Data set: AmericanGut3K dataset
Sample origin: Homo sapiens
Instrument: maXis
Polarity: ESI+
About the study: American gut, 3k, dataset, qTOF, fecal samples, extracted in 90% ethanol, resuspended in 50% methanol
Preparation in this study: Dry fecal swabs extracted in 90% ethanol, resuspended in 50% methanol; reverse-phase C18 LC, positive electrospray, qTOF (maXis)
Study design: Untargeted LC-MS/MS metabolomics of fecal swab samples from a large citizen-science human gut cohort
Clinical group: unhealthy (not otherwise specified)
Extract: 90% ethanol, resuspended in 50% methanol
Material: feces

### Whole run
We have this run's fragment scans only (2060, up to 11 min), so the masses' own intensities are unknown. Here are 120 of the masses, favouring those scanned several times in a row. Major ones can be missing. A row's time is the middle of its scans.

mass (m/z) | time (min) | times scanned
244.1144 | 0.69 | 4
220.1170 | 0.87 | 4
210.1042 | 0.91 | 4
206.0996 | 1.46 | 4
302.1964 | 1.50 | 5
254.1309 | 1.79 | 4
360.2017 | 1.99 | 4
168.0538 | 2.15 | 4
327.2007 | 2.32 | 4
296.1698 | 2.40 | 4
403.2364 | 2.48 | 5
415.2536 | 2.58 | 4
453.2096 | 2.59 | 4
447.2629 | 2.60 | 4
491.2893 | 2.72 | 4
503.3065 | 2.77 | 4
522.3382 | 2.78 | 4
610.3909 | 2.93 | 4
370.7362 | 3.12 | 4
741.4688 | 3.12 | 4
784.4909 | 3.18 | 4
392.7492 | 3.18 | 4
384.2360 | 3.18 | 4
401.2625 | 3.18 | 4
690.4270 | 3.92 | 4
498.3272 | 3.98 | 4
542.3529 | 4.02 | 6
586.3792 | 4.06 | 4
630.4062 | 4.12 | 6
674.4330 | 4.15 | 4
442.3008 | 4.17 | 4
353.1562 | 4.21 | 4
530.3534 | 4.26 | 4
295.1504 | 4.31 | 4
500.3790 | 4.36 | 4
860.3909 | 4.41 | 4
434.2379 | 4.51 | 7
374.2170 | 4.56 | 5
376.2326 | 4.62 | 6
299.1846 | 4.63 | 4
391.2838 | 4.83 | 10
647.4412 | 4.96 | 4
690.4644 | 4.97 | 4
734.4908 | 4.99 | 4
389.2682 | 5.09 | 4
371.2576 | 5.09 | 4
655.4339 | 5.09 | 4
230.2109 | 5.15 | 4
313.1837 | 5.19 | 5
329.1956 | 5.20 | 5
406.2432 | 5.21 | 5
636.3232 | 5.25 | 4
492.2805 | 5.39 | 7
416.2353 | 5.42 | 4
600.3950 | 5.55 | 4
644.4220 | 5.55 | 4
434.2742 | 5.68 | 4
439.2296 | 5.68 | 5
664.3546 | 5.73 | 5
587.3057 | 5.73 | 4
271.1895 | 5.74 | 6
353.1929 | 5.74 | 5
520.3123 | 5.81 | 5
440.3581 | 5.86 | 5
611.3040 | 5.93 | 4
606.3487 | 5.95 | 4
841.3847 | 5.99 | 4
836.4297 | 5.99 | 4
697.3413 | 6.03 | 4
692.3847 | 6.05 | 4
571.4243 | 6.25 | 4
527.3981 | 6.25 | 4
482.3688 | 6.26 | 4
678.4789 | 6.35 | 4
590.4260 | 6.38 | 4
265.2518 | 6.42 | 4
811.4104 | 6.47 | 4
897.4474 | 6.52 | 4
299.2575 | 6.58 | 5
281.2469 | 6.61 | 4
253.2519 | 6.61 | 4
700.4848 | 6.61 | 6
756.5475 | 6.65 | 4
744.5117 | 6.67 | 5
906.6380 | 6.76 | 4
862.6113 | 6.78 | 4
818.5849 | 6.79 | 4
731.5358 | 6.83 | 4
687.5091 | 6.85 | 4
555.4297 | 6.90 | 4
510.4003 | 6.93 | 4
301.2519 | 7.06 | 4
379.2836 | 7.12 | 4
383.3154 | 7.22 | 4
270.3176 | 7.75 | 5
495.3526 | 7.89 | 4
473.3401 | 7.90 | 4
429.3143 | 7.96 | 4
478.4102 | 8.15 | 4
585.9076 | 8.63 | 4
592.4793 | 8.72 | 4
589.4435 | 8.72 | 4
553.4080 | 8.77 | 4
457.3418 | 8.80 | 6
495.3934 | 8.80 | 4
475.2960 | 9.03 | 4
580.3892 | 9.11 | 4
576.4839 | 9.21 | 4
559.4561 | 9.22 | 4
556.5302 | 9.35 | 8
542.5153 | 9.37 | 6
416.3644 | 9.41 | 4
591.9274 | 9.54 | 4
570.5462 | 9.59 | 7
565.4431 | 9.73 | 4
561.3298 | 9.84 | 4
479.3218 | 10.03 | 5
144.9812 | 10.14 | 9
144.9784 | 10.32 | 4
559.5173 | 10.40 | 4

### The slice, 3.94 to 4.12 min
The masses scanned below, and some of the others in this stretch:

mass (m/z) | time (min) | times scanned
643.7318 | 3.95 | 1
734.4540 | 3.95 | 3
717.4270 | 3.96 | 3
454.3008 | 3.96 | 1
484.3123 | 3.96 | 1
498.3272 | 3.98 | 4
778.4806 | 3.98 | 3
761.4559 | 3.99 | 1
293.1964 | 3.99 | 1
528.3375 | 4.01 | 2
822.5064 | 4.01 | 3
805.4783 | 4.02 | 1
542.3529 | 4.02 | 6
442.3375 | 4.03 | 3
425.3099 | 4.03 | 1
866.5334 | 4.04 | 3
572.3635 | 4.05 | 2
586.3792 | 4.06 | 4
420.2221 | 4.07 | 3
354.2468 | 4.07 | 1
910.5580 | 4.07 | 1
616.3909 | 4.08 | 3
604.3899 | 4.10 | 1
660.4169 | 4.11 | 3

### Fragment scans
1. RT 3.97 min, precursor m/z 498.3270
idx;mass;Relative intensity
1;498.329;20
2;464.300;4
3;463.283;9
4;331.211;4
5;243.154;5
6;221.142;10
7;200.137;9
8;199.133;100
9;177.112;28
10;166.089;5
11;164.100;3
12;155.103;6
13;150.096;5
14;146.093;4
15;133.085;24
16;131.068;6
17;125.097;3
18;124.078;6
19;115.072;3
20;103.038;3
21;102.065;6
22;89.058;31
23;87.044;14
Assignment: Best ion formula, uncertain: C23H48NO10+. A better scan would help confirm this.

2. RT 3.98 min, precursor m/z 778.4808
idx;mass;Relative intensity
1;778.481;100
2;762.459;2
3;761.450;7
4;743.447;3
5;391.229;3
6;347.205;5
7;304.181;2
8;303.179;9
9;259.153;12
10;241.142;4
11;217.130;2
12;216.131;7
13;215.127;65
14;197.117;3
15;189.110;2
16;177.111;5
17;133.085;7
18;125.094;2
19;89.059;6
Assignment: Neutral losses: NH3 to 761.450. Fragments with one fitting formula: 89.059 C4H9O2+.

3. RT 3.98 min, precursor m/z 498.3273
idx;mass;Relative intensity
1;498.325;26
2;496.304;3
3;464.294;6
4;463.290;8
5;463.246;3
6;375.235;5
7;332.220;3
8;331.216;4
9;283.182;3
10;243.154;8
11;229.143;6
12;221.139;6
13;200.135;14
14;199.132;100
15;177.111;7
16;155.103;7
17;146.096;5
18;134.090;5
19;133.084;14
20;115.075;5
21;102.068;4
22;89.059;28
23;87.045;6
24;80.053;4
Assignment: Best ion formula, uncertain: C23H48NO10+.
Assigned peaks: 89.059 = C4H9O2+; 115.075 = C6H11O2+; 199.132 = C11H19O3+; 229.143 = C12H21O4+; 463.290 = C23H43O9+; 498.325 = precursor

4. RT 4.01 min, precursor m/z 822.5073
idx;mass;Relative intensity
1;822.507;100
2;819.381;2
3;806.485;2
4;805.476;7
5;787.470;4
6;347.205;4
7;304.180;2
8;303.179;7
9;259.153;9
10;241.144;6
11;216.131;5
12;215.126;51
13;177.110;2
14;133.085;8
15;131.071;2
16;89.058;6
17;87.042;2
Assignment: Neutral losses: NH3 to 805.476. Fragments with one fitting formula: 89.058 C4H9O2+.

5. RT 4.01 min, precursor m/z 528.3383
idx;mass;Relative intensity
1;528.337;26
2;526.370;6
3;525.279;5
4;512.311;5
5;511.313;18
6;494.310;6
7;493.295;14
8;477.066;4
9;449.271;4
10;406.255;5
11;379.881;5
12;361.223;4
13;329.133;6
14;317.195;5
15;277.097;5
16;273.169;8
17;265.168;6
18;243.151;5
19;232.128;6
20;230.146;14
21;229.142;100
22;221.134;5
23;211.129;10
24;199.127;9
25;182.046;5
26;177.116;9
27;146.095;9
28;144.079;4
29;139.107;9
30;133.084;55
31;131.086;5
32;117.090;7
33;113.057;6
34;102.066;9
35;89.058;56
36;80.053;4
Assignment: Best ion formula, uncertain: C24H50NO11+. A better scan would help confirm this.
Assigned peaks: 89.058 = C4H9O2+; 117.090 = C6H13O2+; 146.095 = C10H12N+; 229.142 = C12H21O4+; 273.169 = C14H25O5+; 449.271 = C22H41O9+; 493.295 = C24H45O10+; 528.337 = precursor

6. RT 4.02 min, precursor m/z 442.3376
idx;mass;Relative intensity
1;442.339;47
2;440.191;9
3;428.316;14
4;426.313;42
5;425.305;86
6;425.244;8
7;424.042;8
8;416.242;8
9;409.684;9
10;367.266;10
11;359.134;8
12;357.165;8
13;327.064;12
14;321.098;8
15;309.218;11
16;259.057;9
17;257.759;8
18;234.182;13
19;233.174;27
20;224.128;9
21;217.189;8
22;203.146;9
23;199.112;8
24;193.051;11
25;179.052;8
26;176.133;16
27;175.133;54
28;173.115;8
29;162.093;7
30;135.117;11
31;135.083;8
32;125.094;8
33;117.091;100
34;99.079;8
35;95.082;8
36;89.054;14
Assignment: [M+NH4]+ of C21H44O8; best candidate, uncertain: PPG (7), CC(O)COC(C)COC(C)COC(C)COC(C)COC(C)COC(C)CO. Class: Organooxygen compounds.
Possible structures for C21H44O8 [M+NH4]+ (probability): PPG (7), CC(O)COC(C)COC(C)COC(C)COC(C)COC(C)COC(C)CO: 0.52; CC(O)COCC(C)OCC(C)OCC(C)OCC(C)OCC(C)OCC(C)O: 0.03; other: 0.45
Assigned peaks: 99.079 = C6H11O+; 117.091 = C6H13O2+; 135.117 = C10H15+; 175.133 = C9H19O3+; 224.128 = C12H18NO3+; 233.174 = C12H25O4+; 367.266 = C18H39O7+; 442.339 = precursor

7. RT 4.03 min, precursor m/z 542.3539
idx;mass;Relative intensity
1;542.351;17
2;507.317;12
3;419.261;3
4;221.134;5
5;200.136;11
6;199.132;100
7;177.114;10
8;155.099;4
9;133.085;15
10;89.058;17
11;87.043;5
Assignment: Best ion formula, uncertain: C26H48N5O7+. The call may need more than this one scan.
Assigned peaks: 87.043 = C4H7O2+; 199.132 = C11H19O3+; 507.317 = C26H43N4O6+; 542.351 = precursor

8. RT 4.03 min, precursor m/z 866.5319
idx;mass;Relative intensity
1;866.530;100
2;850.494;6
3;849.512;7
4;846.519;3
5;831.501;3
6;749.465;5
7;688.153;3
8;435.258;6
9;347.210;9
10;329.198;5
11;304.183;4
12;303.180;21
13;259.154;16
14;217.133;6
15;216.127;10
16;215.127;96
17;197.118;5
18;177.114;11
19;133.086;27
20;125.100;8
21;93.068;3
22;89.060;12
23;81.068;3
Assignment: C39H80NO19+; most likely C39H76O19 as [M+NH4]+. No structure assigned.
Possible structures for C39H76O19 [M+NH4]+ (probability): O=C(O)CCCCCCCC(=O)OCCOCCOCCOCCOCCOCCOCCOCCOCCOCCOCCOCCOCCOCCOCCO (in silico): 0.20; other: 0.80
Assigned peaks: 89.060 = C4H9O2+; 215.127 = C11H19O4+; 259.154 = C16H21NO2+•; 303.180 = C15H27O6+; 435.258 = C21H39O9+; 749.465 = C38H69O14+; 850.494 = C38H76NO19+; 866.530 = precursor

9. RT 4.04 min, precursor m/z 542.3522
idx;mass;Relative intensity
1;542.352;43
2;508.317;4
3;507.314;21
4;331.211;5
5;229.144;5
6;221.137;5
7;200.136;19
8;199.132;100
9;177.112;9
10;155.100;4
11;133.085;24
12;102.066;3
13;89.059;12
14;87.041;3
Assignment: Best ion formula, uncertain: C25H52NO11+.
Assigned peaks: 89.059 = C4H9O2+; 199.132 = C11H19O3+; 221.137 = C10H21O5+; 507.314 = C25H47O10+; 542.352 = precursor

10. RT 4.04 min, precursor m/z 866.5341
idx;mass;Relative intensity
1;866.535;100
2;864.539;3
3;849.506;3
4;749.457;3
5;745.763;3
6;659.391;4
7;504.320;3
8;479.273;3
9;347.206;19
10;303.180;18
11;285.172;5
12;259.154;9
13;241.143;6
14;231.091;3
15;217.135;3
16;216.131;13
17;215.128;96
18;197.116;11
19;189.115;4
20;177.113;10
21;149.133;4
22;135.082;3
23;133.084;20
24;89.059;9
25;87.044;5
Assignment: Fragments with one fitting formula: 89.059 C4H9O2+, 87.044 C4H7O2+.

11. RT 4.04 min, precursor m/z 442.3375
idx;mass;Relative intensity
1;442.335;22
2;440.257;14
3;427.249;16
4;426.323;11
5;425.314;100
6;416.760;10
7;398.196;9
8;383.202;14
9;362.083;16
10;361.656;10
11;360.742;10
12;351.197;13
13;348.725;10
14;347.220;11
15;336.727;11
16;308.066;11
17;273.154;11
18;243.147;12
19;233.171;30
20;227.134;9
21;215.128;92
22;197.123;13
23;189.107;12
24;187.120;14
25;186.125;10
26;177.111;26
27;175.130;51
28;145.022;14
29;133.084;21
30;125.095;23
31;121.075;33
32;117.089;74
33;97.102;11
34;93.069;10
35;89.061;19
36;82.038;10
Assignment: Best ion formula, uncertain: C21H48NO8+. A better scan would help confirm this.

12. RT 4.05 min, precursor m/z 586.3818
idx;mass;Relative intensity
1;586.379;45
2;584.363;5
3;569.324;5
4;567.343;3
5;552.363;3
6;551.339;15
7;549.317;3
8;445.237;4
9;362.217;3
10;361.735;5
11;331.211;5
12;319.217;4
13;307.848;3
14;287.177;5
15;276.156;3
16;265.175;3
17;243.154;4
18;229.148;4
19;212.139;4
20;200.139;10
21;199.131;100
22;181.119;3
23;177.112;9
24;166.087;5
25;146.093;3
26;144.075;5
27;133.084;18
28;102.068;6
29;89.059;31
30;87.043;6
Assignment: Best ion formula, uncertain: C27H56NO12+. A better scan would help confirm this.
Assigned peaks: 87.043 = C4H7O2+; 89.059 = C4H9O2+; 199.131 = C11H19O3+; 287.177 = C22H23+; 551.339 = C27H51O11+; 586.379 = precursor

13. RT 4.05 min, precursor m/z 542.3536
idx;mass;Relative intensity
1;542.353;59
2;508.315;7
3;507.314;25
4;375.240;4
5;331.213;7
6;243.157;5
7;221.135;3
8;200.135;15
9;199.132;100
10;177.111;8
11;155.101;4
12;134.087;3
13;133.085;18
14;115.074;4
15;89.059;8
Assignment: Best ion formula, uncertain: C25H52NO11+.
Assigned peaks: 89.059 = C4H9O2+; 199.132 = C11H19O3+; 243.157 = C13H23O4+; 507.314 = C25H47O10+; 542.353 = precursor

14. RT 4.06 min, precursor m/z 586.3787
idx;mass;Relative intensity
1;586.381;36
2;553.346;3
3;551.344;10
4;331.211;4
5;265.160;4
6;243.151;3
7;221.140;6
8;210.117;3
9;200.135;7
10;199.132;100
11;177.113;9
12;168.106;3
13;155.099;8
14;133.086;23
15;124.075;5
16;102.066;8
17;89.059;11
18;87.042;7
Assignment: C27H56NO12+; most likely C27H52O12 as [M+NH4]+. No structure assigned. A better scan would help confirm this.
Assigned peaks: 89.059 = C4H9O2+; 199.132 = C11H19O3+; 586.381 = precursor

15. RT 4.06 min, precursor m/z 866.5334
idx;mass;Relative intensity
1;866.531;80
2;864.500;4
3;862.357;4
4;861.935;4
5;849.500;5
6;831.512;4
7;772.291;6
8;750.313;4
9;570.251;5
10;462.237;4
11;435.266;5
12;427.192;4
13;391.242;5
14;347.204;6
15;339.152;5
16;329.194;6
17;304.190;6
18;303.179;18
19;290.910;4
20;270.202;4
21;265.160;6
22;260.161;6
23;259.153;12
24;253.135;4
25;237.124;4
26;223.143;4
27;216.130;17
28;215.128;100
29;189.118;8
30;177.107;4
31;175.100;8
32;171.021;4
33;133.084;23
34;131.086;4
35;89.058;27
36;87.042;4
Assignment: Composition C39H80NO19+; not identified further. A better scan would help confirm this.
Assigned peaks: 89.058 = C4H9O2+; 215.128 = C14H17NO+•; 259.153 = C13H23O5+; 260.161 = C16H22NO2+; 303.179 = C15H27O6+; 304.190 = C18H26NO3+; 329.194 = C17H29O6+; 347.204 = C17H31O7+; 391.242 = C30H31+; 427.192 = C21H31O9+; 435.266 = C32H35O+; 849.500 = C39H77O19+; 866.531 = precursor

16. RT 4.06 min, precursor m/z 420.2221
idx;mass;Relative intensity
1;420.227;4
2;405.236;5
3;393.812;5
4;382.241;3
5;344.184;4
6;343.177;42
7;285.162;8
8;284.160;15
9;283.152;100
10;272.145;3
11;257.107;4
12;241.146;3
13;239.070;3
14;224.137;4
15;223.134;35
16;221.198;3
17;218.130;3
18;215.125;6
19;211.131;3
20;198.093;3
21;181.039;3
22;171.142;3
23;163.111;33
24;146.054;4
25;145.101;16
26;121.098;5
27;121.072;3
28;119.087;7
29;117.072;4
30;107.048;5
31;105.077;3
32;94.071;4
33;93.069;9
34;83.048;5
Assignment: Best ion formula, uncertain: C19H34NO9+.
Assigned peaks: 83.048 = C5H7O+; 93.069 = C7H9+; 107.048 = C7H7O+; 145.101 = C11H13+; 163.111 = C11H15O+; 223.134 = C16H17N+•; 283.152 = C15H23O5+; 284.160 = C15H24O5+•

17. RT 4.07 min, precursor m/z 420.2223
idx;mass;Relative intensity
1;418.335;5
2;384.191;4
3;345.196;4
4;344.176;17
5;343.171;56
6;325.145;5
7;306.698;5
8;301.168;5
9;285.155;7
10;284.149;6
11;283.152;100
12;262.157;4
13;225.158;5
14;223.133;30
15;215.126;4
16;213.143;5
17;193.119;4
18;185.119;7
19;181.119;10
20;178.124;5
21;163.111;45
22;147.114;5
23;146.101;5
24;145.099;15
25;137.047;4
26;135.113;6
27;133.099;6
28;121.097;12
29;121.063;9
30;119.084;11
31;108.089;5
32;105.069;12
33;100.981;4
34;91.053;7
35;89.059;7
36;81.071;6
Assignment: C19H34NO9+; most likely C19H30O9 as [M+NH4]+. No structure assigned.
Possible structures for C19H30O9 [M+NH4]+ (probability): CCC(OC(C)=O)C(C)C1OC(OC(C)=O)(C(=O)OC)CC(OC(C)=O)C1C: 0.06; CCC(OC(C)=O)C(OC(C)=O)C1OC(C)(C(=O)OC)CC(OC(C)=O)C1C: 0.04; CCC(OC(C)=O)C(OC(C)=O)C1OC(OC(C)=O)(C(=O)OC)CC(C)C1C: 0.03; other: 0.87
Assigned peaks: 89.059 = C4H9O2+; 91.053 = C7H7+; 105.069 = C8H9+; 119.084 = C9H11+; 121.063 = C8H9O+; 163.111 = C11H15O+; 215.126 = C11H19O4+; 223.133 = C13H19O3+; 283.152 = C15H23O5+; 284.149 = C14H22NO5+; 343.171 = C17H27O7+

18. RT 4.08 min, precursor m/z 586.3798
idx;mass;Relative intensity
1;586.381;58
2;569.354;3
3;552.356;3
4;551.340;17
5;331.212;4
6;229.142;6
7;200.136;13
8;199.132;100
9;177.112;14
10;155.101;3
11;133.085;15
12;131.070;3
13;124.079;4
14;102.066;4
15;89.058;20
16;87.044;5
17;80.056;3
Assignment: Neutral losses: H2O + NH3 to 551.340. Fragments with one fitting formula: 89.058 C4H9O2+. Possible markers: 89.058 (polyethylene glycol unit).

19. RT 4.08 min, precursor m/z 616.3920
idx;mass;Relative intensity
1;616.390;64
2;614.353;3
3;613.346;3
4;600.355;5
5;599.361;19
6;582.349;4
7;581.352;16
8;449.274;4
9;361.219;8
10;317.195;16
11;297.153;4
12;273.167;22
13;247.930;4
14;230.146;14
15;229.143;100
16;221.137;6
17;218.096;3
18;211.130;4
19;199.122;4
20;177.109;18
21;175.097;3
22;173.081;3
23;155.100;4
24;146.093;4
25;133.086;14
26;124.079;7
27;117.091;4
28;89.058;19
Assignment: C28H58NO13+; most likely C28H54O13 as [M+NH4]+. No structure assigned.
Possible structures for C28H54O13 [M+NH4]+ (probability): O=C(CCCCCCCCC(=O)OCCOCCOCCOCCOCCO)OCCOCCOCCOCCO (in silico): 0.09; O=C(O)CCCCCCCCC(=O)OCCOCCOCCOCCOCCOCCOCCOCCOCCO (in silico): 0.07; other: 0.84
Assigned peaks: 89.058 = C4H9O2+; 221.137 = C10H21O5+; 229.143 = C12H21O4+; 273.167 = C14H25O5+; 297.153 = C12H25O8+; 317.195 = C16H29O6+; 581.352 = C28H53O12+; 599.361 = C28H55O13+; 600.355 = C27H54NO13+; 616.390 = precursor

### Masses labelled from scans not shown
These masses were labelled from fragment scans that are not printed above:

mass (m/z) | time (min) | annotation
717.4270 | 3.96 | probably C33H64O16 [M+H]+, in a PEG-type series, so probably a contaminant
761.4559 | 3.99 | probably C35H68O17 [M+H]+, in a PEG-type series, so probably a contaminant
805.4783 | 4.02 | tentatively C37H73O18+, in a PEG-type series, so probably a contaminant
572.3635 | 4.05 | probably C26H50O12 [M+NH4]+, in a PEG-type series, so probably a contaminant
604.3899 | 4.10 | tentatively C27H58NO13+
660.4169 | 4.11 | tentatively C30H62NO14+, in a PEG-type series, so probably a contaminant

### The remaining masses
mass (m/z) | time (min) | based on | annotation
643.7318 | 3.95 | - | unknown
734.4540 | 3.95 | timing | probably [M+NH4]+ of the molecule that gives 717.4270 (C33H64O16), in a PEG-type series, so probably a contaminant
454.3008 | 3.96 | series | likely an ethoxylated polymer, in a series 44.026 Da apart in neutral mass
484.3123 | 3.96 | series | likely an ethoxylated polymer, in a series 44.026 Da apart in neutral mass
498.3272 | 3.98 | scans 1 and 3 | tentatively C23H48NO10+, in a PEG-type series, so probably a contaminant
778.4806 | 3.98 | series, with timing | probably [M+NH4]+ of the molecule that gives 761.4559 (C35H68O17), in a PEG-type series, so probably a contaminant
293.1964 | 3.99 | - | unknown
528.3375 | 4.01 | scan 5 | tentatively C24H50NO11+, in a PEG-type series, so probably a contaminant
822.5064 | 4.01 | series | likely an ethoxylated polymer, in a series 44.026 Da apart in neutral mass
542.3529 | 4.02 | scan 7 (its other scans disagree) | tentatively C26H48N5O7+
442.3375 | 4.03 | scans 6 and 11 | tentatively PPG (7), C21H44O8 [M+NH4]+, usually a lab contaminant
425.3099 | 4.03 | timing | probably [M+H]+ of the molecule that gives 442.3375 (tentatively PPG (7)), usually a lab contaminant
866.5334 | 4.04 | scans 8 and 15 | probably C39H76O19 [M+NH4]+, in a PEG-type series, so probably a contaminant
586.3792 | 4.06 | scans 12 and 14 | probably C27H52O12 [M+NH4]+, in a PEG-type series, so probably a contaminant
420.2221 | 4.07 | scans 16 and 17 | probably C19H30O9 [M+NH4]+
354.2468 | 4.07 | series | likely an ethoxylated polymer, in a series 44.026 Da apart in neutral mass
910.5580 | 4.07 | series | likely an ethoxylated polymer, in a series 44.026 Da apart in neutral mass
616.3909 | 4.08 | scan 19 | probably C28H54O13 [M+NH4]+, in a PEG-type series, so probably a contaminant

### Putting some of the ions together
- At 3.96 min, 2 masses probably come from one molecule, C33H64O16, in a PEG-type series, so probably a contaminant: 717.4270 [M+H]+ and 734.4540 [M+NH4]+.
- At 3.99 min, 2 masses probably come from one molecule, C35H68O17, in a PEG-type series, so probably a contaminant: 761.4559 [M+H]+ and 778.4806 [M+NH4]+.
- At 4.03 min, 2 masses probably come from one molecule, tentatively PPG (7) (C21H44O8), usually a lab contaminant: 442.3375 [M+NH4]+ and 425.3099 [M+H]+.